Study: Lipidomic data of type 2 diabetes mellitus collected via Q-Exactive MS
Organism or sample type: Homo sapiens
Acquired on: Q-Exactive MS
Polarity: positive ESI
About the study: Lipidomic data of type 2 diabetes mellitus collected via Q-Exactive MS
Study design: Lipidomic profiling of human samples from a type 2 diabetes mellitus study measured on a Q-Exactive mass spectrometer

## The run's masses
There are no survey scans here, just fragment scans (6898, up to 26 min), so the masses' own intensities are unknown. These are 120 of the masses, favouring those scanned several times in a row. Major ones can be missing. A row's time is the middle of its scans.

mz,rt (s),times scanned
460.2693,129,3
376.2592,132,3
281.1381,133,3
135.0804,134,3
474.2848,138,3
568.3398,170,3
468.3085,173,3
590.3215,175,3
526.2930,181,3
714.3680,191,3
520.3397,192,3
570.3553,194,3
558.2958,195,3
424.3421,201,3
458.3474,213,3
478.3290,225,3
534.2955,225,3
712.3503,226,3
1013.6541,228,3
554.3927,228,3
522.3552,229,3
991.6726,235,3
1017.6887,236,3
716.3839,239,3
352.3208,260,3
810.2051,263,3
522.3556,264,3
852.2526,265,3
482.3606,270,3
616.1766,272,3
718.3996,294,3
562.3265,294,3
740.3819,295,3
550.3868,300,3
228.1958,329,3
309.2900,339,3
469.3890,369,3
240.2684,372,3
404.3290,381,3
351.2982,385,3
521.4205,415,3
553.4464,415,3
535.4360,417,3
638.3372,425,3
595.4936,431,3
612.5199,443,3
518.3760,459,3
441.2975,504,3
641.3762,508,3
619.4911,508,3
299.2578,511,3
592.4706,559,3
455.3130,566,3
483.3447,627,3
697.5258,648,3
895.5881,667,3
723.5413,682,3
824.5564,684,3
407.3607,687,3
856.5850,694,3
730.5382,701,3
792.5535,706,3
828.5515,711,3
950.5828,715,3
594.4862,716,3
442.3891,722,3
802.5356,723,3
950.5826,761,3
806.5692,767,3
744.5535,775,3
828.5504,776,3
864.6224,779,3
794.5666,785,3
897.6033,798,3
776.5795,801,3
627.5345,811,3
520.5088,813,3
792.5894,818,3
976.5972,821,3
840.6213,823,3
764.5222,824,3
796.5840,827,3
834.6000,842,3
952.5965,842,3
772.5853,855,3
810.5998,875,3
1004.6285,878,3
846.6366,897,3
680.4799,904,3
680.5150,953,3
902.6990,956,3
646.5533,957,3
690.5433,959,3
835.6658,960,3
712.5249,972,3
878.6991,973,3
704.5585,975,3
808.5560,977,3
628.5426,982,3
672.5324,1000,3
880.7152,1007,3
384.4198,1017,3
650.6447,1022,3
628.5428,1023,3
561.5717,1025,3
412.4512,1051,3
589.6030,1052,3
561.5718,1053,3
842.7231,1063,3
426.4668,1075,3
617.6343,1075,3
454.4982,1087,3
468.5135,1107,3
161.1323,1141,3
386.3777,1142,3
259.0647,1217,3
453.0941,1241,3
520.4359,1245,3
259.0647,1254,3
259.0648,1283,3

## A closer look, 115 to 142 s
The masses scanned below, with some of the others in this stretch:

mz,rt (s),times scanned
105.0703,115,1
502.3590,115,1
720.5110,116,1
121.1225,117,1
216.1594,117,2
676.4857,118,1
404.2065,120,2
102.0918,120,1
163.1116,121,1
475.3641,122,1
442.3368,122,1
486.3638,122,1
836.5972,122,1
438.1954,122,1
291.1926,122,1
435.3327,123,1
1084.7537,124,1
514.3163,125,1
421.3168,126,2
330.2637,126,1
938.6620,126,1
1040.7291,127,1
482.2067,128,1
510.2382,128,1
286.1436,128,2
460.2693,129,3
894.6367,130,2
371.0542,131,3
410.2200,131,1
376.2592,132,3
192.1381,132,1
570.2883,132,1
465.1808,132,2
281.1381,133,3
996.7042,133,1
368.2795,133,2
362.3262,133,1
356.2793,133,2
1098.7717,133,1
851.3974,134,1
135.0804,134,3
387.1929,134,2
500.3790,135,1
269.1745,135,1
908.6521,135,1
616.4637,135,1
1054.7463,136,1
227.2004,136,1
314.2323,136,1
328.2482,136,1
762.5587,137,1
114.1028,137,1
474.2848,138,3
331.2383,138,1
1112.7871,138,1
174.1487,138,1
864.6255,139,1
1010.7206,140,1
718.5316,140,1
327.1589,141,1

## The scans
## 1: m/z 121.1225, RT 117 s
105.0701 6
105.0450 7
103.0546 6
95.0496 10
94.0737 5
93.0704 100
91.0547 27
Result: No annotation.

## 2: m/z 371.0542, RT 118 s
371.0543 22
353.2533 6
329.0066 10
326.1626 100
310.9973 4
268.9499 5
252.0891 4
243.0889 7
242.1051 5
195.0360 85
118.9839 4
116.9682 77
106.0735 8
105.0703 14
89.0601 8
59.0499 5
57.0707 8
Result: Reads as metal adduct ion. This scan alone may not settle the call.

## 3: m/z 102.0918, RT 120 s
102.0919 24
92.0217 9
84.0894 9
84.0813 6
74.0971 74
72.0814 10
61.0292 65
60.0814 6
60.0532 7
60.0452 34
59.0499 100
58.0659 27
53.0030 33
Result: Ion formula probably C5H12NO+.
Annotated peaks:
  58.0659: C3H8N+
  59.0499: C3H7O+
  60.0452: C2H6NO+
  60.0814: C3H10N+
  72.0814: C4H10N+
  74.0971: C4H12N+
  84.0813: C5H10N+
  102.0919: C5H12NO+ (precursor)

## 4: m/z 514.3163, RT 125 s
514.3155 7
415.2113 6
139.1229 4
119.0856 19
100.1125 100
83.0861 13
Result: Ion formula probably C30H44NO6+.
Annotated peaks:
  83.0861: C6H11+
  100.1125: C6H14N+
  119.0856: C9H11+
  514.3155: C30H44NO6+ (precursor)

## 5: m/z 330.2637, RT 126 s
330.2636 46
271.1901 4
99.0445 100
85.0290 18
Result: Ion formula C18H36NO4+; adduct and structure open. Class: Fatty Acyls.
Annotated peaks:
  85.0290: C4H5O2+
  99.0445: C5H7O2+
  330.2636: C18H36NO4+ (precursor)

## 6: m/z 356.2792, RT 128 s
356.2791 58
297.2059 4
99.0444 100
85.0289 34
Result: Ion formula C20H38NO4+; adduct and structure open. Class: Fatty Acyls.
Annotated peaks:
  85.0289: C4H5O2+
  99.0444: C5H7O2+
  356.2791: C20H38NO4+ (precursor)

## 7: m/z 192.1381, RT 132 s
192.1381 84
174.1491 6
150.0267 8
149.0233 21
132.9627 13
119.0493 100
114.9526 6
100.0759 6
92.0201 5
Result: Ion formula C12H18NO+; adduct and structure open.
Annotated peaks:
  100.0759: C5H10NO+
  119.0493: C8H7O+
  192.1381: C12H18NO+ (precursor)

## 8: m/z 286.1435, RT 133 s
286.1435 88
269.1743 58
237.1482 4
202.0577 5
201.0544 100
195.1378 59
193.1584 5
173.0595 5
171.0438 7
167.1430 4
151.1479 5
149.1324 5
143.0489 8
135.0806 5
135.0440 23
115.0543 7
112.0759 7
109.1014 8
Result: Ion formula C17H20NO3+; adduct and structure open. Class: Benzodioxoles.
Annotated peaks:
  109.1014: C8H13+
  112.0759: C6H10NO+
  115.0543: C9H7+
  135.0440: C8H7O2+
  135.0806: C9H11O+
  143.0489: C10H7O+
  149.1324: C11H17+
  171.0438: C11H7O2+
  173.0595: C11H9O2+
  201.0544: C12H9O3+
  286.1435: C17H20NO3+ (precursor)

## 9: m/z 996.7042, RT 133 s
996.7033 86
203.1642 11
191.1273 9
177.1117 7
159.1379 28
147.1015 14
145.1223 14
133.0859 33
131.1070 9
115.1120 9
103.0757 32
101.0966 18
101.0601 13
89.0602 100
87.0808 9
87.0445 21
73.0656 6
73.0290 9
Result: Small ions: 145.1223 C8H17O2+, 133.0859 C6H13O3+, 131.1070 C7H15O2+, 115.1120 C7H15O+, 103.0757 C5H11O2+, 101.0966 C6H13O+, 101.0601 C5H9O2+, 89.0602 C4H9O2+, 87.0808 C5H11O+, 87.0445 C4H7O2+, 73.0656 C4H9O+, 73.0290 C3H5O2+. Commonly read as 133.0859 (polyethylene glycol unit), 89.0602 (polyethylene glycol unit), though other structures fit.

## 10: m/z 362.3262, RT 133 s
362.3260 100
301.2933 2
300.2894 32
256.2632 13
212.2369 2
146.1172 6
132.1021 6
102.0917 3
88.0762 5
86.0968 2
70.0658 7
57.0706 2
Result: Ion formula C20H44NO4+; adduct and structure open.

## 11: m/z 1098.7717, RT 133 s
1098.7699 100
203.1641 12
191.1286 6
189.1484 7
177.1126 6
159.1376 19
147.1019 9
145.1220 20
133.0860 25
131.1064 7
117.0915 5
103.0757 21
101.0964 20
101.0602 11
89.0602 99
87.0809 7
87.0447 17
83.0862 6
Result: Ion formula probably C53H112NO21+.
Annotated peaks:
  83.0862: C6H11+
  87.0447: C4H7O2+
  87.0809: C5H11O+
  89.0602: C4H9O2+
  101.0602: C5H9O2+
  101.0964: C6H13O+
  103.0757: C5H11O2+
  117.0915: C6H13O2+
  131.1064: C7H15O2+
  133.0860: C6H13O3+
  145.1220: C8H17O2+
  147.1019: C7H15O3+
  159.1376: C9H19O2+
  177.1126: C8H17O4+
  189.1484: C10H21O3+
  191.1286: C9H19O4+
  203.1641: C11H23O3+
  1098.7699: C53H112NO21+ (precursor)

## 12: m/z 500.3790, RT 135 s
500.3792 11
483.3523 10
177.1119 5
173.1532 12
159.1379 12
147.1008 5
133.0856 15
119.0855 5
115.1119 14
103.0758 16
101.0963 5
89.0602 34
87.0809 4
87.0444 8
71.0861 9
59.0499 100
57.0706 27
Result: C24H54NO9+; most likely C24H50O9 as [M+NH4]+. No structure assigned. Class: Organooxygen compounds.
Annotated peaks:
  57.0706: C4H9+
  59.0499: C3H7O+
  71.0861: C5H11+
  87.0444: C4H7O2+
  87.0809: C5H11O+
  89.0602: C4H9O2+
  101.0963: C6H13O+
  103.0758: C5H11O2+
  115.1119: C7H15O+
  119.0855: C9H11+
  133.0856: C6H13O3+
  159.1379: C9H19O2+
  173.1532: C10H21O2+
  177.1119: C8H17O4+
  500.3792: C24H54NO9+ (precursor)

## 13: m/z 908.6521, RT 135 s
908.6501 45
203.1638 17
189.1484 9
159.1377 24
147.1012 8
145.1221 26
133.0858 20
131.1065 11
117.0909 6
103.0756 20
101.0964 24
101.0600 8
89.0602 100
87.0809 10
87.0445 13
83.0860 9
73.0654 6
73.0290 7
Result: Small ions: 117.0909 C6H13O2+, 103.0756 C5H11O2+, 101.0964 C6H13O+, 101.0600 C5H9O2+, 89.0602 C4H9O2+, 87.0809 C5H11O+, 87.0445 C4H7O2+, 83.0860 C6H11+, 73.0654 C4H9O+, 73.0290 C3H5O2+. Commonly read as 89.0602 (polyethylene glycol unit), though other structures fit.

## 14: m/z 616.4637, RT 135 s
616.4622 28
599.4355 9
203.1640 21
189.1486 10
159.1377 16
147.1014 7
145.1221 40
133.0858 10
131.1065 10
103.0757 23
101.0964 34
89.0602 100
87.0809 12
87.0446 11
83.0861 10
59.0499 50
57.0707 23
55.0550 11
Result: [M+NH4]+ of C30H62O11; a weak lead is CCCCCCCCCCOCCOCCOCCOCCOCCOCCOCCOCCOCCOCCO or something close to it.
Annotated peaks:
  55.0550: C4H7+
  57.0707: C4H9+
  59.0499: C3H7O+
  83.0861: C6H11+
  87.0446: C4H7O2+
  87.0809: C5H11O+
  89.0602: C4H9O2+
  101.0964: C6H13O+
  103.0757: C5H11O2+
  131.1065: C7H15O2+
  133.0858: C6H13O3+
  145.1221: C8H17O2+
  147.1014: C7H15O3+
  159.1377: C9H19O2+
  189.1486: C10H21O3+
  203.1640: C11H23O3+
  616.4622: C30H66NO11+ (precursor)

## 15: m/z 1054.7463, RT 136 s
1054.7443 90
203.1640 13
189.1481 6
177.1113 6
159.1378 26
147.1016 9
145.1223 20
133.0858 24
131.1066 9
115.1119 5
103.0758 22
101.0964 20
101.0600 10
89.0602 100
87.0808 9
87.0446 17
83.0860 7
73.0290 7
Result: Small ions: 147.1016 C7H15O3+, 145.1223 C8H17O2+, 133.0858 C6H13O3+, 131.1066 C7H15O2+, 115.1119 C7H15O+, 103.0758 C5H11O2+, 101.0964 C6H13O+, 101.0600 C5H9O2+, 89.0602 C4H9O2+, 87.0808 C5H11O+, 87.0446 C4H7O2+, 83.0860 C6H11+, 73.0290 C3H5O2+. Commonly read as 133.0858 (polyethylene glycol unit), 89.0602 (polyethylene glycol unit), though other structures fit.

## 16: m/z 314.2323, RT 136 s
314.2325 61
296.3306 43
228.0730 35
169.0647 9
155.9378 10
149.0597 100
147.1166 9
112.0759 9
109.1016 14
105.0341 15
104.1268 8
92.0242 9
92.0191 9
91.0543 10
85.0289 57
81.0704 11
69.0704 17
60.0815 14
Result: Ion formula probably C17H32NO4+. This scan alone may not settle the call.
Annotated peaks:
  60.0815: C3H10N+
  69.0704: C5H9+
  81.0704: C6H9+
  85.0289: C4H5O2+
  91.0543: C7H7+
  105.0341: C7H5O+
  109.1016: C8H13+
  112.0759: C6H10NO+
  147.1166: C11H15+
  149.0597: C9H9O2+
  314.2325: C17H32NO4+ (precursor)

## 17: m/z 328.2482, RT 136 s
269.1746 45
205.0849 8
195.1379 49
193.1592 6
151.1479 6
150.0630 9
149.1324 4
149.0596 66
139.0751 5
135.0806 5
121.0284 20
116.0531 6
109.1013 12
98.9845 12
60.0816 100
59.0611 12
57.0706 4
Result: Ion formula probably C18H34NO4+.
Annotated peaks:
  57.0706: C4H9+
  60.0816: C3H10N+
  109.1013: C8H13+
  121.0284: C7H5O2+
  135.0806: C9H11O+
  139.0751: C8H11O2+
  149.0596: C9H9O2+
  149.1324: C11H17+
  151.1479: C11H19+
  193.1592: C13H21O+
  195.1379: C12H19O2+

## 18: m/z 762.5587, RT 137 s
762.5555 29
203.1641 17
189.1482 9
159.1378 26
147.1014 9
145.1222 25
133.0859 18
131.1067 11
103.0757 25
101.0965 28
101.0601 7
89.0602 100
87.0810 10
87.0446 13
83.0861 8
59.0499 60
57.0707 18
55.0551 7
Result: Ion formula probably C37H80NO14+. Class: Organooxygen compounds.
Annotated peaks:
  55.0551: C4H7+
  57.0707: C4H9+
  59.0499: C3H7O+
  83.0861: C6H11+
  87.0446: C4H7O2+
  87.0810: C5H11O+
  89.0602: C4H9O2+
  101.0601: C5H9O2+
  101.0965: C6H13O+
  103.0757: C5H11O2+
  131.1067: C7H15O2+
  133.0859: C6H13O3+
  145.1222: C8H17O2+
  147.1014: C7H15O3+
  159.1378: C9H19O2+
  189.1482: C10H21O3+
  203.1641: C11H23O3+
  762.5555: C37H80NO14+ (precursor)

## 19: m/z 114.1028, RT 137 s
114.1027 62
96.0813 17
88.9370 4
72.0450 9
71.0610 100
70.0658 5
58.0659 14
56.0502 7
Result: C5H12N3+; most likely C5H11N3 as [M+H]+. No structure assigned.
Annotated peaks:
  56.0502: C3H6N+
  58.0659: C3H8N+
  70.0658: C4H8N+
  71.0610: C3H7N2+
  114.1027: C5H12N3+ (precursor)

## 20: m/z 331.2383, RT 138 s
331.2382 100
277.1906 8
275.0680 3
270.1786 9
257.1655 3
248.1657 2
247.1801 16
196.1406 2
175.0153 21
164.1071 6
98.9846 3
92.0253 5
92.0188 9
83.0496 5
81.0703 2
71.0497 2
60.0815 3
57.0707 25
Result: C20H31N2O2+; most likely C20H30N2O2 as [M+H]+. No structure assigned.

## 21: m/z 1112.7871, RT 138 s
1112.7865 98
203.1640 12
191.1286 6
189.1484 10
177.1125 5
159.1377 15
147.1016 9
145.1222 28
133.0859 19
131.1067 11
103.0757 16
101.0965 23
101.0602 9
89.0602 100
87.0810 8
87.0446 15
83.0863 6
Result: Small ions: 147.1016 C7H15O3+, 133.0859 C6H13O3+, 131.1067 C7H15O2+, 103.0757 C5H11O2+, 101.0965 C6H13O+, 101.0602 C5H9O2+, 89.0602 C4H9O2+, 87.0810 C5H11O+, 87.0446 C4H7O2+, 83.0863 C6H11+. Commonly read as 133.0859 (polyethylene glycol unit), 89.0602 (polyethylene glycol unit), though other structures fit.

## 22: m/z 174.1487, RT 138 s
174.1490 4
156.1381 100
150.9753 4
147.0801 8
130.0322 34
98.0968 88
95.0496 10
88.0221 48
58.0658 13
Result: Ion formula C9H20NO2+; adduct and structure open.
Annotated peaks:
  58.0658: C3H8N+
  95.0496: C6H7O+
  98.0968: C6H12N+
  156.1381: C9H18NO+
  174.1490: C9H20NO2+ (precursor)

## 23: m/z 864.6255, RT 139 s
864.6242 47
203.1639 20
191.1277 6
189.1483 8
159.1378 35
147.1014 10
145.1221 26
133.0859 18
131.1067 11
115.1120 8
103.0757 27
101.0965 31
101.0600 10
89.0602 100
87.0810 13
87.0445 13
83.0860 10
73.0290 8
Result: Small ions: 133.0859 C6H13O3+, 131.1067 C7H15O2+, 115.1120 C7H15O+, 103.0757 C5H11O2+, 101.0965 C6H13O+, 101.0600 C5H9O2+, 89.0602 C4H9O2+, 87.0810 C5H11O+, 87.0445 C4H7O2+, 83.0860 C6H11+, 73.0290 C3H5O2+. Commonly read as 133.0859 (polyethylene glycol unit), 89.0602 (polyethylene glycol unit), though other structures fit.

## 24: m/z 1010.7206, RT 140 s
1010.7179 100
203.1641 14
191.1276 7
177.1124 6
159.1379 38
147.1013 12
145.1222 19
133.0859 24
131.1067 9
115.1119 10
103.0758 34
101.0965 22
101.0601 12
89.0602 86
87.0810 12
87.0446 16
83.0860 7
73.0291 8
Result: Small ions: 133.0859 C6H13O3+, 131.1067 C7H15O2+, 115.1119 C7H15O+, 103.0758 C5H11O2+, 101.0965 C6H13O+, 101.0601 C5H9O2+, 89.0602 C4H9O2+, 87.0810 C5H11O+, 87.0446 C4H7O2+, 83.0860 C6H11+, 73.0291 C3H5O2+. Commonly read as 133.0859 (polyethylene glycol unit), 89.0602 (polyethylene glycol unit), though other structures fit.

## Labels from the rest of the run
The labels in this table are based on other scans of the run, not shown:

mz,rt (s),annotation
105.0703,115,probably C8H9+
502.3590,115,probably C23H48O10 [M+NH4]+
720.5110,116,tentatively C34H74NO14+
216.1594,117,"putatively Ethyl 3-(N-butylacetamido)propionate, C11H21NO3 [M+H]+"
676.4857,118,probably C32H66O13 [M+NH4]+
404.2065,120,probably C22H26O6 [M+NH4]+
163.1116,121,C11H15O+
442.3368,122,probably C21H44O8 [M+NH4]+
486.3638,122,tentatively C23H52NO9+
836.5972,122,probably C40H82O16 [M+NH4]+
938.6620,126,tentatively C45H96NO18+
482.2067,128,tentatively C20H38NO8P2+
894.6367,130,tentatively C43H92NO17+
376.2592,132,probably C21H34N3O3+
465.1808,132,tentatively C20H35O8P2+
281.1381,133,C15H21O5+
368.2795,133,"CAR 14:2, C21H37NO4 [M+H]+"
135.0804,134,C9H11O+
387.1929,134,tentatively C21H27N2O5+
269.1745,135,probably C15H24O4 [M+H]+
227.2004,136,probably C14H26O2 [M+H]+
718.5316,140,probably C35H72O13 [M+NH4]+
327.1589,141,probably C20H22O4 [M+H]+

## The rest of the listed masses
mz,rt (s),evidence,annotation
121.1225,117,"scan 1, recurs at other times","unlabelled (perhaps background, or a peak's tail)"
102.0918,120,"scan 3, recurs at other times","tentatively C5H12NO+ (perhaps background, or a peak's tail)"
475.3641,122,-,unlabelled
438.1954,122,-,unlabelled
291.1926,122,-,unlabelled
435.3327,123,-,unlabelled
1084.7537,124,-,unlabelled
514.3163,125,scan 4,tentatively C30H44NO6+
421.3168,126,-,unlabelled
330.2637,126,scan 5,C18H36NO4+
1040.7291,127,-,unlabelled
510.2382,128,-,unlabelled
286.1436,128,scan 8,C17H20NO3+
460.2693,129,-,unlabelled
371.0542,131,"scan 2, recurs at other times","probably a metal adduct ion (perhaps background, or a peak's tail)"
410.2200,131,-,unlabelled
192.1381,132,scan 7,C12H18NO+
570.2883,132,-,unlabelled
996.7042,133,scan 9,unlabelled
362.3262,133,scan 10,probably C20H44NO4+
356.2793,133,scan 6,C20H38NO4+
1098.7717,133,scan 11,tentatively C53H112NO21+
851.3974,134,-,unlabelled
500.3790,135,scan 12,probably C24H50O9 [M+NH4]+
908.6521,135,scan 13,unlabelled
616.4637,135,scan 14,"tentatively CCCCCCCCCCOCCOCCOCCOCCOCCOCCOCCOCCOCCOCCO or an isomer, C30H62O11 [M+NH4]+, usually a lab contaminant"
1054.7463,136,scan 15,unlabelled
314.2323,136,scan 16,tentatively C17H32NO4+
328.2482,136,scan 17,tentatively C18H34NO4+
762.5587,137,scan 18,tentatively C37H80NO14+
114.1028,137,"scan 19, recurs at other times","probably C5H11N3 [M+H]+ (perhaps background, or a peak's tail)"
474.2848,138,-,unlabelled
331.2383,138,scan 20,probably C20H30N2O2 [M+H]+
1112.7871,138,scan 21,unlabelled
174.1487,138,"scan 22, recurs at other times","C9H20NO2+ (perhaps background, or a peak's tail)"
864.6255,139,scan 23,unlabelled
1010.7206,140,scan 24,unlabelled